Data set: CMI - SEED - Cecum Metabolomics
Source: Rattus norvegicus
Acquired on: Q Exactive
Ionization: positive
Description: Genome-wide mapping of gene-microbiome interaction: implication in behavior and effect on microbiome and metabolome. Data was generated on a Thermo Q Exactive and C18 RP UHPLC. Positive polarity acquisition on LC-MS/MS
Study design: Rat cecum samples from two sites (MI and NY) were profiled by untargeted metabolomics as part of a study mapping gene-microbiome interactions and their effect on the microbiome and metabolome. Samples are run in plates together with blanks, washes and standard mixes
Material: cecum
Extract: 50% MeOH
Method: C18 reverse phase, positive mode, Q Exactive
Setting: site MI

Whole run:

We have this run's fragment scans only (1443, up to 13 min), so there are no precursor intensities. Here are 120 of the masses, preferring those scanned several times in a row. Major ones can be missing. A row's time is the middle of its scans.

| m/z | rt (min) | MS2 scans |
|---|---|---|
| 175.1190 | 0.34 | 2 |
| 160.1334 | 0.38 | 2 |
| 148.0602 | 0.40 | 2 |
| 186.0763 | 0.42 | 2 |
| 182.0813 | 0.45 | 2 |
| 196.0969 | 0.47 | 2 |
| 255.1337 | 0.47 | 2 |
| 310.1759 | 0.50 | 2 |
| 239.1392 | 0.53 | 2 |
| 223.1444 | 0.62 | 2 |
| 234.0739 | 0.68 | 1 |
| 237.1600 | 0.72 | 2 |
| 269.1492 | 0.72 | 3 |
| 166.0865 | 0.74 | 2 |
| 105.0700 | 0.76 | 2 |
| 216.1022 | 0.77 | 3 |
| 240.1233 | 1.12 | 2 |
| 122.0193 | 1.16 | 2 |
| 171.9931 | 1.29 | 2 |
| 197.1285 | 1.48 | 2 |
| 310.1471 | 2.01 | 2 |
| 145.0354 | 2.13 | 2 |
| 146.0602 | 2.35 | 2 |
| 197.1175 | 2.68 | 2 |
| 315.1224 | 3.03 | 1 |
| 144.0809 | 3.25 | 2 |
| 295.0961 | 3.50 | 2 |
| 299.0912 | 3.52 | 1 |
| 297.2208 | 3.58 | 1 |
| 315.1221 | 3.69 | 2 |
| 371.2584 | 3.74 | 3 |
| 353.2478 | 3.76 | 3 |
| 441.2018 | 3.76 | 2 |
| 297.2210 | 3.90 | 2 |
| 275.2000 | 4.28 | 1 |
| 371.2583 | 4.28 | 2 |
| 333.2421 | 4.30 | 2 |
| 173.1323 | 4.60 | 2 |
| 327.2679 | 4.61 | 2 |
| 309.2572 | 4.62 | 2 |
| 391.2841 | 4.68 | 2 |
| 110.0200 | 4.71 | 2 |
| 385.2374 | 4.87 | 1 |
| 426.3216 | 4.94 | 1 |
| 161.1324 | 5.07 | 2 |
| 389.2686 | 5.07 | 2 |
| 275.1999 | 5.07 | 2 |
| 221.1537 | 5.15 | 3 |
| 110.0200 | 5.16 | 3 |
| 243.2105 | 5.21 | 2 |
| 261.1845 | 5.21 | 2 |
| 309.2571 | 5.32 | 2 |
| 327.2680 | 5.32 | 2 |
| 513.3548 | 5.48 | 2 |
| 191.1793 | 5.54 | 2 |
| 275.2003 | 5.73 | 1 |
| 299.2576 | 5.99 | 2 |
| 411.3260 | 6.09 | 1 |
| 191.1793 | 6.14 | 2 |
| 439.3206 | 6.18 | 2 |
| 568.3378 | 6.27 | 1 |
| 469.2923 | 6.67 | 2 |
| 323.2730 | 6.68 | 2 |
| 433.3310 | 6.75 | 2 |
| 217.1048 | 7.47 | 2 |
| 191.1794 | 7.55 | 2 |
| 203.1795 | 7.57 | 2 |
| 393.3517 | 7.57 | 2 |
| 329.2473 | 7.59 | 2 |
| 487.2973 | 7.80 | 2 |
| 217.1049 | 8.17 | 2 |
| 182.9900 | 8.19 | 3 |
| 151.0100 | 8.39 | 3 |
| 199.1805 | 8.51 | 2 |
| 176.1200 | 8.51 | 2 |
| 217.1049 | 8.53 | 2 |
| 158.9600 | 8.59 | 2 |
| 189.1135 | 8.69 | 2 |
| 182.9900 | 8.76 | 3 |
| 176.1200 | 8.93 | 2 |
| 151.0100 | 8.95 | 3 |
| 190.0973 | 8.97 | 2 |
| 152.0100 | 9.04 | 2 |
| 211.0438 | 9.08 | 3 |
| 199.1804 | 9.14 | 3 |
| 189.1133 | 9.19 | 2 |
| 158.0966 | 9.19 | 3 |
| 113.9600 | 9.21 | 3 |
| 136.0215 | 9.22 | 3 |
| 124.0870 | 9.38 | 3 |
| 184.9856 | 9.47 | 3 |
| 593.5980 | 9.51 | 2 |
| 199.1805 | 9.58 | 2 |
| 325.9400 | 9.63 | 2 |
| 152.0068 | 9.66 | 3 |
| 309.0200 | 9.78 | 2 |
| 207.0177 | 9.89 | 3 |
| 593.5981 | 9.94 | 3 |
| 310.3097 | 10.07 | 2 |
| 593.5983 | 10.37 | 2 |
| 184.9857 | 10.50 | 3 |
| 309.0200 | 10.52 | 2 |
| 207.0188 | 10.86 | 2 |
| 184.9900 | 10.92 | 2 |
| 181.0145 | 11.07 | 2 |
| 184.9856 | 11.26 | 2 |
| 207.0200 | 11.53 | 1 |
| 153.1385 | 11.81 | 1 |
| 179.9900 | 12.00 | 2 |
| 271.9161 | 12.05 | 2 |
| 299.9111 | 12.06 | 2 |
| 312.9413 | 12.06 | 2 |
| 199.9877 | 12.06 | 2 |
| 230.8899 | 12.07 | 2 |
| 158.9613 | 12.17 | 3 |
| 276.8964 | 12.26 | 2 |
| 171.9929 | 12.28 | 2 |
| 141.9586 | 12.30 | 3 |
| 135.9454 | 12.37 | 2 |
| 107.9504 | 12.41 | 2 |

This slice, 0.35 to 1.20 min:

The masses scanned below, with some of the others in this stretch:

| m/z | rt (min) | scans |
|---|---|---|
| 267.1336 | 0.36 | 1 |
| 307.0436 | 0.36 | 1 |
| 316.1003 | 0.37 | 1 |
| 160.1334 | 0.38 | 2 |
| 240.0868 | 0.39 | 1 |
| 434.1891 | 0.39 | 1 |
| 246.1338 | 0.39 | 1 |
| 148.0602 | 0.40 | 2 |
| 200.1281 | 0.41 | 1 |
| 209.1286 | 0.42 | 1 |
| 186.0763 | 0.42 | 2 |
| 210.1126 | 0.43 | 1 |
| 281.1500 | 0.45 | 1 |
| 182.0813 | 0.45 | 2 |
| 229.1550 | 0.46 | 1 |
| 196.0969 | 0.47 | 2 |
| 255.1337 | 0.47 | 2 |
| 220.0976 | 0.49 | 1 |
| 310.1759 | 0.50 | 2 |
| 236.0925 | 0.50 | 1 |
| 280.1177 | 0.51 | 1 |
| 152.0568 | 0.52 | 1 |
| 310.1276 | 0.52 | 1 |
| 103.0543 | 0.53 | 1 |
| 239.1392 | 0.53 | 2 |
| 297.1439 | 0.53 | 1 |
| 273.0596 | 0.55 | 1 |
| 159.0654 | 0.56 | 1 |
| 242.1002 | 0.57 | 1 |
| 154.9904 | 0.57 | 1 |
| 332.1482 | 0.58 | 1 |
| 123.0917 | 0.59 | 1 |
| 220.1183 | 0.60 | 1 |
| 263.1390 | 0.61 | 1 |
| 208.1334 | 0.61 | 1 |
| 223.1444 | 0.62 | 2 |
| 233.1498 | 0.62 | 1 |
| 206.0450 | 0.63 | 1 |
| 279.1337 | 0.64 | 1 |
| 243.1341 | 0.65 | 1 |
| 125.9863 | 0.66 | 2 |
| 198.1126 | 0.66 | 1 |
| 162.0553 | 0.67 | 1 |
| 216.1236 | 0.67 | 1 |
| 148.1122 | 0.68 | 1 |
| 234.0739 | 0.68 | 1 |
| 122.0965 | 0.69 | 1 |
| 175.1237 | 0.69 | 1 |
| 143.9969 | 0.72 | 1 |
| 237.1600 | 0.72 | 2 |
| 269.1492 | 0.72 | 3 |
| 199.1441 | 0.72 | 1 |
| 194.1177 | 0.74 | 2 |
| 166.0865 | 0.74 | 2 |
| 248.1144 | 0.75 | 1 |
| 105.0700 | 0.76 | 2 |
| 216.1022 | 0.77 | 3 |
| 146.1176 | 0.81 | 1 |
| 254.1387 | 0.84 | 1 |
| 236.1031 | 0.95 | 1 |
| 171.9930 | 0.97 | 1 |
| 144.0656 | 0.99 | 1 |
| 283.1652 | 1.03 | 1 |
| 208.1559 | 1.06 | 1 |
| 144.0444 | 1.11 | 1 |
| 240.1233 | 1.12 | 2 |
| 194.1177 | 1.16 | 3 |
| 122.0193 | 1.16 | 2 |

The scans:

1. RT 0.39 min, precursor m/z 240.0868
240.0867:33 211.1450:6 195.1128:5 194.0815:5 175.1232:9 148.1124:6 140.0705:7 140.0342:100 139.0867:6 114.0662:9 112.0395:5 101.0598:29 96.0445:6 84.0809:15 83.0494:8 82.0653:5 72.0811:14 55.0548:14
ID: Ion C11H14NO5+, likely [M+H]+ of C11H13NO5; structure open. Estimated probability 0.91.
Peaks: 240.0867 precursor | 194.0815 C10H12NO3+ (loss of CH2O2) | 140.0705 C7H10NO2+ (loss of C4H4O3) | 140.0342 C6H6NO3+ (loss of C5H8O2) | 112.0395 C5H6NO2+ (loss of C6H8O3) | 101.0598 C5H9O2+ (loss of C6H5NO3) | 96.0445 C5H6NO+ (loss of C6H8O4) | 84.0809 C5H10N+ (loss of C6H4O5) | 83.0494 C5H7O+ (loss of C6H7NO4) | 82.0653 C5H8N+ (loss of C6H6O5) | 72.0811 C4H10N+ (loss of C7H4O5) | 55.0548 C4H7+ (loss of C7H7NO5)

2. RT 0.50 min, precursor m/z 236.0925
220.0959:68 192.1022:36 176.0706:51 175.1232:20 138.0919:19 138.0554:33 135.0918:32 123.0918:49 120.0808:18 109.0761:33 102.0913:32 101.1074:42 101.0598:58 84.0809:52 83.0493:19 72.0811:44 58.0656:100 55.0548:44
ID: Composition C12H14NO4+; not identified further. Estimated probability 0.99.
Peaks: 192.1022 C11H14NO2+ (loss of CO2) | 176.0706 C10H10NO2+ (loss of C2H4O2) | 138.0919 C8H12NO+ (loss of C4H2O3) | 138.0554 C7H8NO2+ (loss of C5H6O2) | 120.0808 C8H10N+ (loss of C4H4O4) | 101.0598 C5H9O2+ (loss of C7H5NO2) | 84.0809 C5H10N+ (loss of C7H4O4) | 83.0493 C5H7O+ (loss of C7H7NO3) | 72.0811 C4H10N+ (loss of C8H4O4) | 58.0656 C3H8N+ (loss of C9H6O4) | 55.0548 C4H7+ (loss of C8H7NO4)

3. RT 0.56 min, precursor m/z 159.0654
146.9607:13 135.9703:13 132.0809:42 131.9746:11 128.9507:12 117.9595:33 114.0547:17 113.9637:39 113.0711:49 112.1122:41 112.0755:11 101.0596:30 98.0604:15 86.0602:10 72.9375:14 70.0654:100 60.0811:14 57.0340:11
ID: Low-mass fragments fit 114.0547 C5H8NO2+, 113.0711 C5H9N2O+, 101.0596 C5H9O2+, 98.0604 C5H8NO+, 86.0602 C4H8NO+, 57.0340 C3H5O+.

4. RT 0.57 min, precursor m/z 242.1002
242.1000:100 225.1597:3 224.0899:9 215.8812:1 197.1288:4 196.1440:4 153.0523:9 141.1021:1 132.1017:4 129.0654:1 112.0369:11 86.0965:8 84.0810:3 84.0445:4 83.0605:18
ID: [M+Na]+ of C9H17NO5, probably pantothenic acid, CC(C)(CO)C(O)C(=O)NCCC(=O)O. Estimated probability 0.87. Likely class: Organooxygen compounds.
Structure candidates for C9H17NO5 [M+Na]+, most likely first: pantothenic acid, CC(C)(CO)C(O)C(=O)NCCC(=O)O 0.87 | not listed 0.13
Peaks: 242.1000 precursor | 224.0899 C9H15NNaO4+ (loss of H2O) | 153.0523 C6H10NaO3+ (loss of C3H7NO2) | 132.1017 C6H14NO2+ (loss of C3H3NaO3) | 112.0369 C3H7NNaO2+ (loss of C6H10O3) | 86.0965 C5H12N+ (loss of C4H5NaO5) | 84.0810 C5H10N+ (loss of C4H7NaO5) | 84.0445 C4H6NO+ (loss of C5H11NaO4)

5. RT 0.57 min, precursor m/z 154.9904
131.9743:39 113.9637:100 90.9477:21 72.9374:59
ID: Reads as inorganic or metal-containing ion. Estimated probability 0.80.

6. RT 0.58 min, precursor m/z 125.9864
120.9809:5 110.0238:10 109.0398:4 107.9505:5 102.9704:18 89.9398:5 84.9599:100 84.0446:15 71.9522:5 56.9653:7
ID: Reads as calcium adduct ion (CaC3H4NO2+). Estimated probability 0.65.

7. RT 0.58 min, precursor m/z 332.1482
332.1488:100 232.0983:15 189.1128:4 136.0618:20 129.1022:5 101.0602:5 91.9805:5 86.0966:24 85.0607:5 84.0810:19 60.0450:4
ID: Best ion formula, uncertain: C18H22NO5+. A better scan would help confirm this. Estimated probability 0.75.
Peaks: 332.1488 precursor | 189.1128 C9H17O4+ (loss of C9H5NO) | 101.0602 C5H9O2+ | 86.0966 C5H12N+ | 84.0810 C5H10N+ | 60.0450 C2H6NO+

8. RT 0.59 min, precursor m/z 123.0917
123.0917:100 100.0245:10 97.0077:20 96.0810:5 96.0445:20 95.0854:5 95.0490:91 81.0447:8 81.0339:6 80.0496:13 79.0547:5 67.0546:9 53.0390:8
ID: Best ion formula, uncertain: C7H11N2+.

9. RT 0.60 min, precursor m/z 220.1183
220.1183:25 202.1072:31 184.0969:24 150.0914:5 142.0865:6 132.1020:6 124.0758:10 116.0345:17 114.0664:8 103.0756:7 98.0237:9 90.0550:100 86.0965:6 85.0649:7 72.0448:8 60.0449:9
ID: Elutes with scan 4, and the two masses fit one molecule, C9H17NO5, as [M+Na]+ there and [M+H]+ here. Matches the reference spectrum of pantothenic acid. Formula C9H17NO5, ion [M+H]+, structure O=C(NCCC(=O)O)C(O)C(C)(C)CO. Class: Organic oxygen compounds > Organooxygen compounds.
Peaks: 220.1183 precursor | 202.1072 C9H16NO4+ (loss of H2O) | 184.0969 C9H14NO3+ (loss of 2 H2O) | 142.0865 C7H12NO2+ (loss of C2H6O3) | 124.0758 C7H10NO+ | 116.0345 C4H6NO3+ (loss of C5H12O2) | 103.0756 C5H11O2+ (loss of C4H7NO3) | 98.0237 C4H4NO2+ | 90.0550 C3H8NO2+ (loss of C6H10O3) | 86.0965 C5H12N+ (loss of C4H6O5) | 85.0649 C5H9O+ (loss of C4H9NO4) | 72.0448 C3H6NO+ (loss of C6H12O4)

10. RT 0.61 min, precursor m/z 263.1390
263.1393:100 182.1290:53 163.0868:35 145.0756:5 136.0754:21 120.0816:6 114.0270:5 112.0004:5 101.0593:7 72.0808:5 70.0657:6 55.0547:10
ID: Composition C14H19N2O3+; not identified further. A better scan would help confirm this. Estimated probability 0.92.
Peaks: 263.1393 precursor | 163.0868 C9H11N2O+ (loss of C5H8O2) | 145.0756 C9H9N2+ (loss of C5H10O3) | 136.0754 C8H10NO+ (loss of C6H9NO2) | 120.0816 C8H10N+ (loss of C6H9NO3) | 101.0593 C5H9O2+ (loss of C9H10N2O) | 72.0808 C4H10N+ (loss of C10H9NO3) | 70.0657 C4H8N+ (loss of C10H11NO3) | 55.0547 C4H7+

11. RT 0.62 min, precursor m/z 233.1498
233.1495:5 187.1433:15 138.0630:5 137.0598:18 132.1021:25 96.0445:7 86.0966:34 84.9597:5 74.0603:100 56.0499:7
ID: Ion C10H21N2O4+, likely [M+H]+ of C10H20N2O4; structure open. Estimated probability 0.96. Likely class: Carboxylic acids and derivatives.
Peaks: 233.1495 precursor | 187.1433 C9H19N2O2+ (loss of CH2O2) | 137.0598 C8H9O2+ | 132.1021 C6H14NO2+ (loss of C4H7NO2) | 96.0445 C5H6NO+ | 86.0966 C5H12N+ (loss of C5H9NO4) | 74.0603 C3H8NO+ (loss of C7H13NO3) | 56.0499 C3H6N+ (loss of C7H15NO4)

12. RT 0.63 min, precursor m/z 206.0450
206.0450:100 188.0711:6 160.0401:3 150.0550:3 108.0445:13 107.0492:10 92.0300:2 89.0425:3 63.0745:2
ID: Best ion formula, uncertain: C10H8NO4+. Estimated probability 0.63.
Peaks: 206.0450 precursor | 160.0401 C9H6NO2+ (loss of CH2O2) | 150.0550 C8H8NO2+ (loss of C2O2) | 108.0445 C6H6NO+ (loss of C4H2O3) | 107.0492 C7H7O+ (loss of C3HNO3)

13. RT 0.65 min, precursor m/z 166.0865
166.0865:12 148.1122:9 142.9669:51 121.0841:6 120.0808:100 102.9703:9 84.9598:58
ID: [M+H]+ of C9H11NO2, probably Phenylalanine, NC(Cc1ccccc1)C(=O)O.

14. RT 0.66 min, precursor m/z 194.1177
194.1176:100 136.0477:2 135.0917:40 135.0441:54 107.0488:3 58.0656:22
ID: Tentatively (4-carboxyphenyl)methyl-trimethylazanium, C[N+](C)(C)Cc1ccc(C(=O)O)cc1 (C11H16NO2, [M]+). Estimated probability 0.54.
Structure candidates for C11H16NO2 [M]+, most likely first: (4-carboxyphenyl)methyl-trimethylazanium, C[N+](C)(C)Cc1ccc(C(=O)O)cc1 0.54 | (3-carboxyphenyl)methyl-trimethylazanium, C[N+](C)(C)Cc1cccc(C(=O)O)c1 0.06 | not listed 0.40
Peaks: 194.1176 precursor | 135.0441 C8H7O2+ (loss of C3H9N) | 107.0488 C7H7O+ (loss of C4H9NO) | 58.0656 C3H8N+ (loss of C8H8O2)

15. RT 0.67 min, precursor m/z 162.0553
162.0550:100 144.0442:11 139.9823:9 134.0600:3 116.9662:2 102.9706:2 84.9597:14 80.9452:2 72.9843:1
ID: Best ion formula, uncertain: C9H8NO2+.

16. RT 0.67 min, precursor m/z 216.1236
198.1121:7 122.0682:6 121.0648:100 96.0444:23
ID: Ion C10H18NO4+, likely [M+H]+ of C10H17NO4; structure open. Estimated probability 0.85.
Peaks: 198.1121 C10H16NO3+ (loss of H2O) | 121.0648 C8H9O+ | 96.0444 C5H6NO+ (loss of C5H12O3)

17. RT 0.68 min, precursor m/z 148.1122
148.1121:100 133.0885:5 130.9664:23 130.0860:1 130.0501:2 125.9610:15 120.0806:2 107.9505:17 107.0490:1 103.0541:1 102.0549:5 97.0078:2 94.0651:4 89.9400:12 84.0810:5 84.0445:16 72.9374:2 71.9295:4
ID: Best ion formula, uncertain: C10H14N+. Another ion of the same compound would help confirm this.

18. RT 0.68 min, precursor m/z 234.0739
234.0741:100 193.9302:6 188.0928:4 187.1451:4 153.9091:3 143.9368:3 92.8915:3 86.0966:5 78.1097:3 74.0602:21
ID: Best ion formula, uncertain: C10H13NNaO4+. Another ion of the same compound would help confirm this.

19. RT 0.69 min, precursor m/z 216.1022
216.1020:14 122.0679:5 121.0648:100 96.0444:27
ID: Ion C13H14NO2+, likely [M+H]+ of C13H13NO2; structure open. Estimated probability 0.80.
Peaks: 216.1020 precursor | 121.0648 C8H9O+ (loss of C5H5NO) | 96.0444 C5H6NO+ (loss of C8H8O)

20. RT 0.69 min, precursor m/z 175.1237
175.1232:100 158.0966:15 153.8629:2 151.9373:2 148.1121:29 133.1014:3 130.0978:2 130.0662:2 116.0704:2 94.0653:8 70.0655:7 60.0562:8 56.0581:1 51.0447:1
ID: Ion C11H15N2+, likely [M+H]+ of C11H14N2; structure open. Estimated probability 0.84.
Peaks: 175.1232 precursor | 158.0966 C11H12N+ (loss of NH3) | 148.1121 C10H14N+ (loss of HCN) | 133.1014 C10H13+ (loss of CH2N2) | 94.0653 C6H8N+ (loss of C5H7N) | 70.0655 C4H8N+ (loss of C7H7N)

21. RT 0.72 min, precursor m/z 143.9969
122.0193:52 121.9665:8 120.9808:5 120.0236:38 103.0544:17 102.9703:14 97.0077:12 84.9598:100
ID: Reads as inorganic or metal-containing ion. A better scan would help confirm this. Estimated probability 0.78.

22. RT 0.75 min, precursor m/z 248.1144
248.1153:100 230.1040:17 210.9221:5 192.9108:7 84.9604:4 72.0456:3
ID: Best ion formula, uncertain: C11H14N5O2+. A better scan would help confirm this.

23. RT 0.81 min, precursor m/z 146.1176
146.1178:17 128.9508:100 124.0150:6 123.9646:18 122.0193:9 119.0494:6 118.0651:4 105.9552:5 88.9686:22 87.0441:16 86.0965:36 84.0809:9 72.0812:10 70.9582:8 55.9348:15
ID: Composition C7H16NO2+; not identified further. Some main peaks are unassigned, so the spectrum may be mixed.

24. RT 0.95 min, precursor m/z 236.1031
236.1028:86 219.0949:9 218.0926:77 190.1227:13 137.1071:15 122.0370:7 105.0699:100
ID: Ion C11H14N3O3+, likely [M+H]+ of C11H13N3O3; structure open. Estimated probability 0.85.
Peaks: 236.1028 precursor | 218.0926 C11H12N3O2+ (loss of H2O) | 137.1071 C8H13N2+ (loss of C3HNO3) | 105.0699 C8H9+ (loss of C3H5N3O3)

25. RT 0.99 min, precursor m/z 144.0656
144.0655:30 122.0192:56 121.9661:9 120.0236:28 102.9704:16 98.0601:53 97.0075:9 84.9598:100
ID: Best ion formula, uncertain: C6H10NO3+. The call may need more than this one scan. Some main peaks are unassigned, so the spectrum may be mixed.

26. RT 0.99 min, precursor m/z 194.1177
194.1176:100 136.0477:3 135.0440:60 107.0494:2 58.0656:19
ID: Tentatively (4-carboxyphenyl)methyl-trimethylazanium, C[N+](C)(C)Cc1ccc(C(=O)O)cc1 (C11H16NO2, [M]+). Estimated probability 0.58.
Structure candidates for C11H16NO2 [M]+, most likely first: (4-carboxyphenyl)methyl-trimethylazanium, C[N+](C)(C)Cc1ccc(C(=O)O)cc1 0.58 | (3-carboxyphenyl)methyl-trimethylazanium, C[N+](C)(C)Cc1cccc(C(=O)O)c1 0.06 | not listed 0.36
Peaks: 194.1176 precursor | 135.0440 C8H7O2+ (loss of C3H9N) | 107.0494 C7H7O+ (loss of C4H9NO) | 58.0656 C3H8N+ (loss of C8H8O2)

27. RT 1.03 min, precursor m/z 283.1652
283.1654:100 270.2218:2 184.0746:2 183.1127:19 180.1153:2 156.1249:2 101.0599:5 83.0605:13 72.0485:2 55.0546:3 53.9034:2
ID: Best ion formula, uncertain: C14H23N2O4+. Estimated probability 0.62.
Structure candidates for C14H23N2O4 [M]+, most likely first: Cc1n(CCCCC(=O)O)cc[n+]1CCCCC(=O)O (in silico) 0.16 | not listed 0.84
Peaks: 283.1654 precursor | 183.1127 C9H15N2O2+ (loss of C5H8O2) | 101.0599 C5H9O2+ (loss of C9H14N2O2) | 83.0605 C4H7N2+ | 55.0546 C4H7+

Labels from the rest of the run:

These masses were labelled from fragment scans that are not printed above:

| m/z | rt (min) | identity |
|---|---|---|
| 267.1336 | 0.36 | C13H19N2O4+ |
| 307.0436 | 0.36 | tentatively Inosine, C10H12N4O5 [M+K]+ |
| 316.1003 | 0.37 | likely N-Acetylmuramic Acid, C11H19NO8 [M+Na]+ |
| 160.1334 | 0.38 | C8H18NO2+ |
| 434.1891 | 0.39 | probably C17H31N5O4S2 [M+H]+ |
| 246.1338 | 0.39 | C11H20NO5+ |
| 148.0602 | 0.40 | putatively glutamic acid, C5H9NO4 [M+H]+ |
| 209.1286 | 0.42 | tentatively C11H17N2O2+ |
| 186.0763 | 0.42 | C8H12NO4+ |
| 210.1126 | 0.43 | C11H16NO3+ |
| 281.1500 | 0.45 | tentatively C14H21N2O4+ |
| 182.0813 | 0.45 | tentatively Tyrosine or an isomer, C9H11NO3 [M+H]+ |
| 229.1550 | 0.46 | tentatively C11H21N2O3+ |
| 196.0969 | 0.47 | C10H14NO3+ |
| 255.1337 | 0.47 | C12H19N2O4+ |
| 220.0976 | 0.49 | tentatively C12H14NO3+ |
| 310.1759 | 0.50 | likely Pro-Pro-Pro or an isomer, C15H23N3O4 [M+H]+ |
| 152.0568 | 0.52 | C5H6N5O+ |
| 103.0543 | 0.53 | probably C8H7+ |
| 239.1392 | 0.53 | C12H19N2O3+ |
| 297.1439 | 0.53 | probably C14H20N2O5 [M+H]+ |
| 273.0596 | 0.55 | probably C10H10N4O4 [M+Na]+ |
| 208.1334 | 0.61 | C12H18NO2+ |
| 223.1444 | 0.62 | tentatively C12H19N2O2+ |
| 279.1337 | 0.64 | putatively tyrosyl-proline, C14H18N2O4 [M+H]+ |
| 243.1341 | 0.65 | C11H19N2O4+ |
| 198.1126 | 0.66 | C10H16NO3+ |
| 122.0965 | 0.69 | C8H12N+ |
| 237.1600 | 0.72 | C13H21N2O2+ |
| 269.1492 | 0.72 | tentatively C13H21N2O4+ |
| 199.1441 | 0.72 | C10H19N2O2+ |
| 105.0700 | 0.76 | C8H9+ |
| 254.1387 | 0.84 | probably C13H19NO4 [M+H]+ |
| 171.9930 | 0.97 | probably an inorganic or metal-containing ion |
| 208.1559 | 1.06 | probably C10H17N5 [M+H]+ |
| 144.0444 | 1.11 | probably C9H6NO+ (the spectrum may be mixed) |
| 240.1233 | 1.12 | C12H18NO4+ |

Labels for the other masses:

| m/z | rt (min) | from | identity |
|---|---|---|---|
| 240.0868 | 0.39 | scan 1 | probably C11H13NO5 [M+H]+ |
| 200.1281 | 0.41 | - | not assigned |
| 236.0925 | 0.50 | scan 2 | C12H14NO4+ |
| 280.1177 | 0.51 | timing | probably [M+H-NH3]+ of the molecule that gives 297.1439 (C14H20N2O5) |
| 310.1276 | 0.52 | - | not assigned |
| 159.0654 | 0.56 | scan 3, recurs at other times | not assigned (perhaps background, or a peak's tail) |
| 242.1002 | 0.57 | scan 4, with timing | probably [M+Na]+ of the molecule that gives 220.1183 (putatively pantothenic acid) |
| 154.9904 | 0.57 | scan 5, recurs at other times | probably an inorganic or metal-containing ion (perhaps background, or a peak's tail) |
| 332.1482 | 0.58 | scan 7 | tentatively C18H22NO5+ |
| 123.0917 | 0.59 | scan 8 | tentatively C7H11N2+ |
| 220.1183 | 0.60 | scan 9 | putatively pantothenic acid, C9H17NO5 [M+H]+ |
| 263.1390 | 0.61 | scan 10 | probably C14H19N2O3+ |
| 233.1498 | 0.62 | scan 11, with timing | probably [M+NH4]+ of the molecule that gives 216.1236 (C10H17NO4) |
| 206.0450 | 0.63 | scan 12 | tentatively C10H8NO4+ |
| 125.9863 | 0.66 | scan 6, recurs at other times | probably a calcium adduct ion (perhaps background, or a peak's tail) |
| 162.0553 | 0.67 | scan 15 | tentatively C9H8NO2+ |
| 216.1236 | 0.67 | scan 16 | probably C10H17NO4 [M+H]+ |
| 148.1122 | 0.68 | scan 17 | tentatively C10H14N+ |
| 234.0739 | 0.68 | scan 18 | tentatively C10H13NNaO4+ |
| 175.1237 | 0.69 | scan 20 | probably C11H14N2 [M+H]+ |
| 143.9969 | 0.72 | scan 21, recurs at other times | probably an inorganic or metal-containing ion (perhaps background, or a peak's tail) |
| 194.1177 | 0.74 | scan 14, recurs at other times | tentatively (4-carboxyphenyl)methyl-trimethylazanium, C11H16NO2 [M]+, usually a lab contaminant (perhaps background, or a peak's tail) |
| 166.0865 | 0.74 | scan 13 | likely Phenylalanine, C9H11NO2 [M+H]+ |
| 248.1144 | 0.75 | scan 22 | tentatively C11H14N5O2+ |
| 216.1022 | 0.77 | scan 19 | probably C13H13NO2 [M+H]+ |
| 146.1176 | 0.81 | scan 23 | probably C7H16NO2+ (the spectrum may be mixed) |
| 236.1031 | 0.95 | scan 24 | probably C11H13N3O3 [M+H]+ |
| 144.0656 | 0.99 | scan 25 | tentatively C6H10NO3+ (the spectrum may be mixed) |
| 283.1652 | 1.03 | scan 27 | tentatively C14H23N2O4+ |
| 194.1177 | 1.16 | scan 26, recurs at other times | tentatively (4-carboxyphenyl)methyl-trimethylazanium, C11H16NO2 [M]+, usually a lab contaminant (perhaps background, or a peak's tail) |
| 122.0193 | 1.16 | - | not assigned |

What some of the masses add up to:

- At 0.53 min, 2 masses probably come from one molecule, C14H20N2O5: 297.1439 [M+H]+ and 280.1177 [M+H-NH3]+.
- At 0.60 min, 2 masses probably come from one molecule, putatively pantothenic acid (C9H17NO5): 220.1183 [M+H]+ and 242.1002 [M+Na]+.
- At 0.67 min, 2 masses probably come from one molecule, C10H17NO4: 216.1236 [M+H]+ and 233.1498 [M+NH4]+.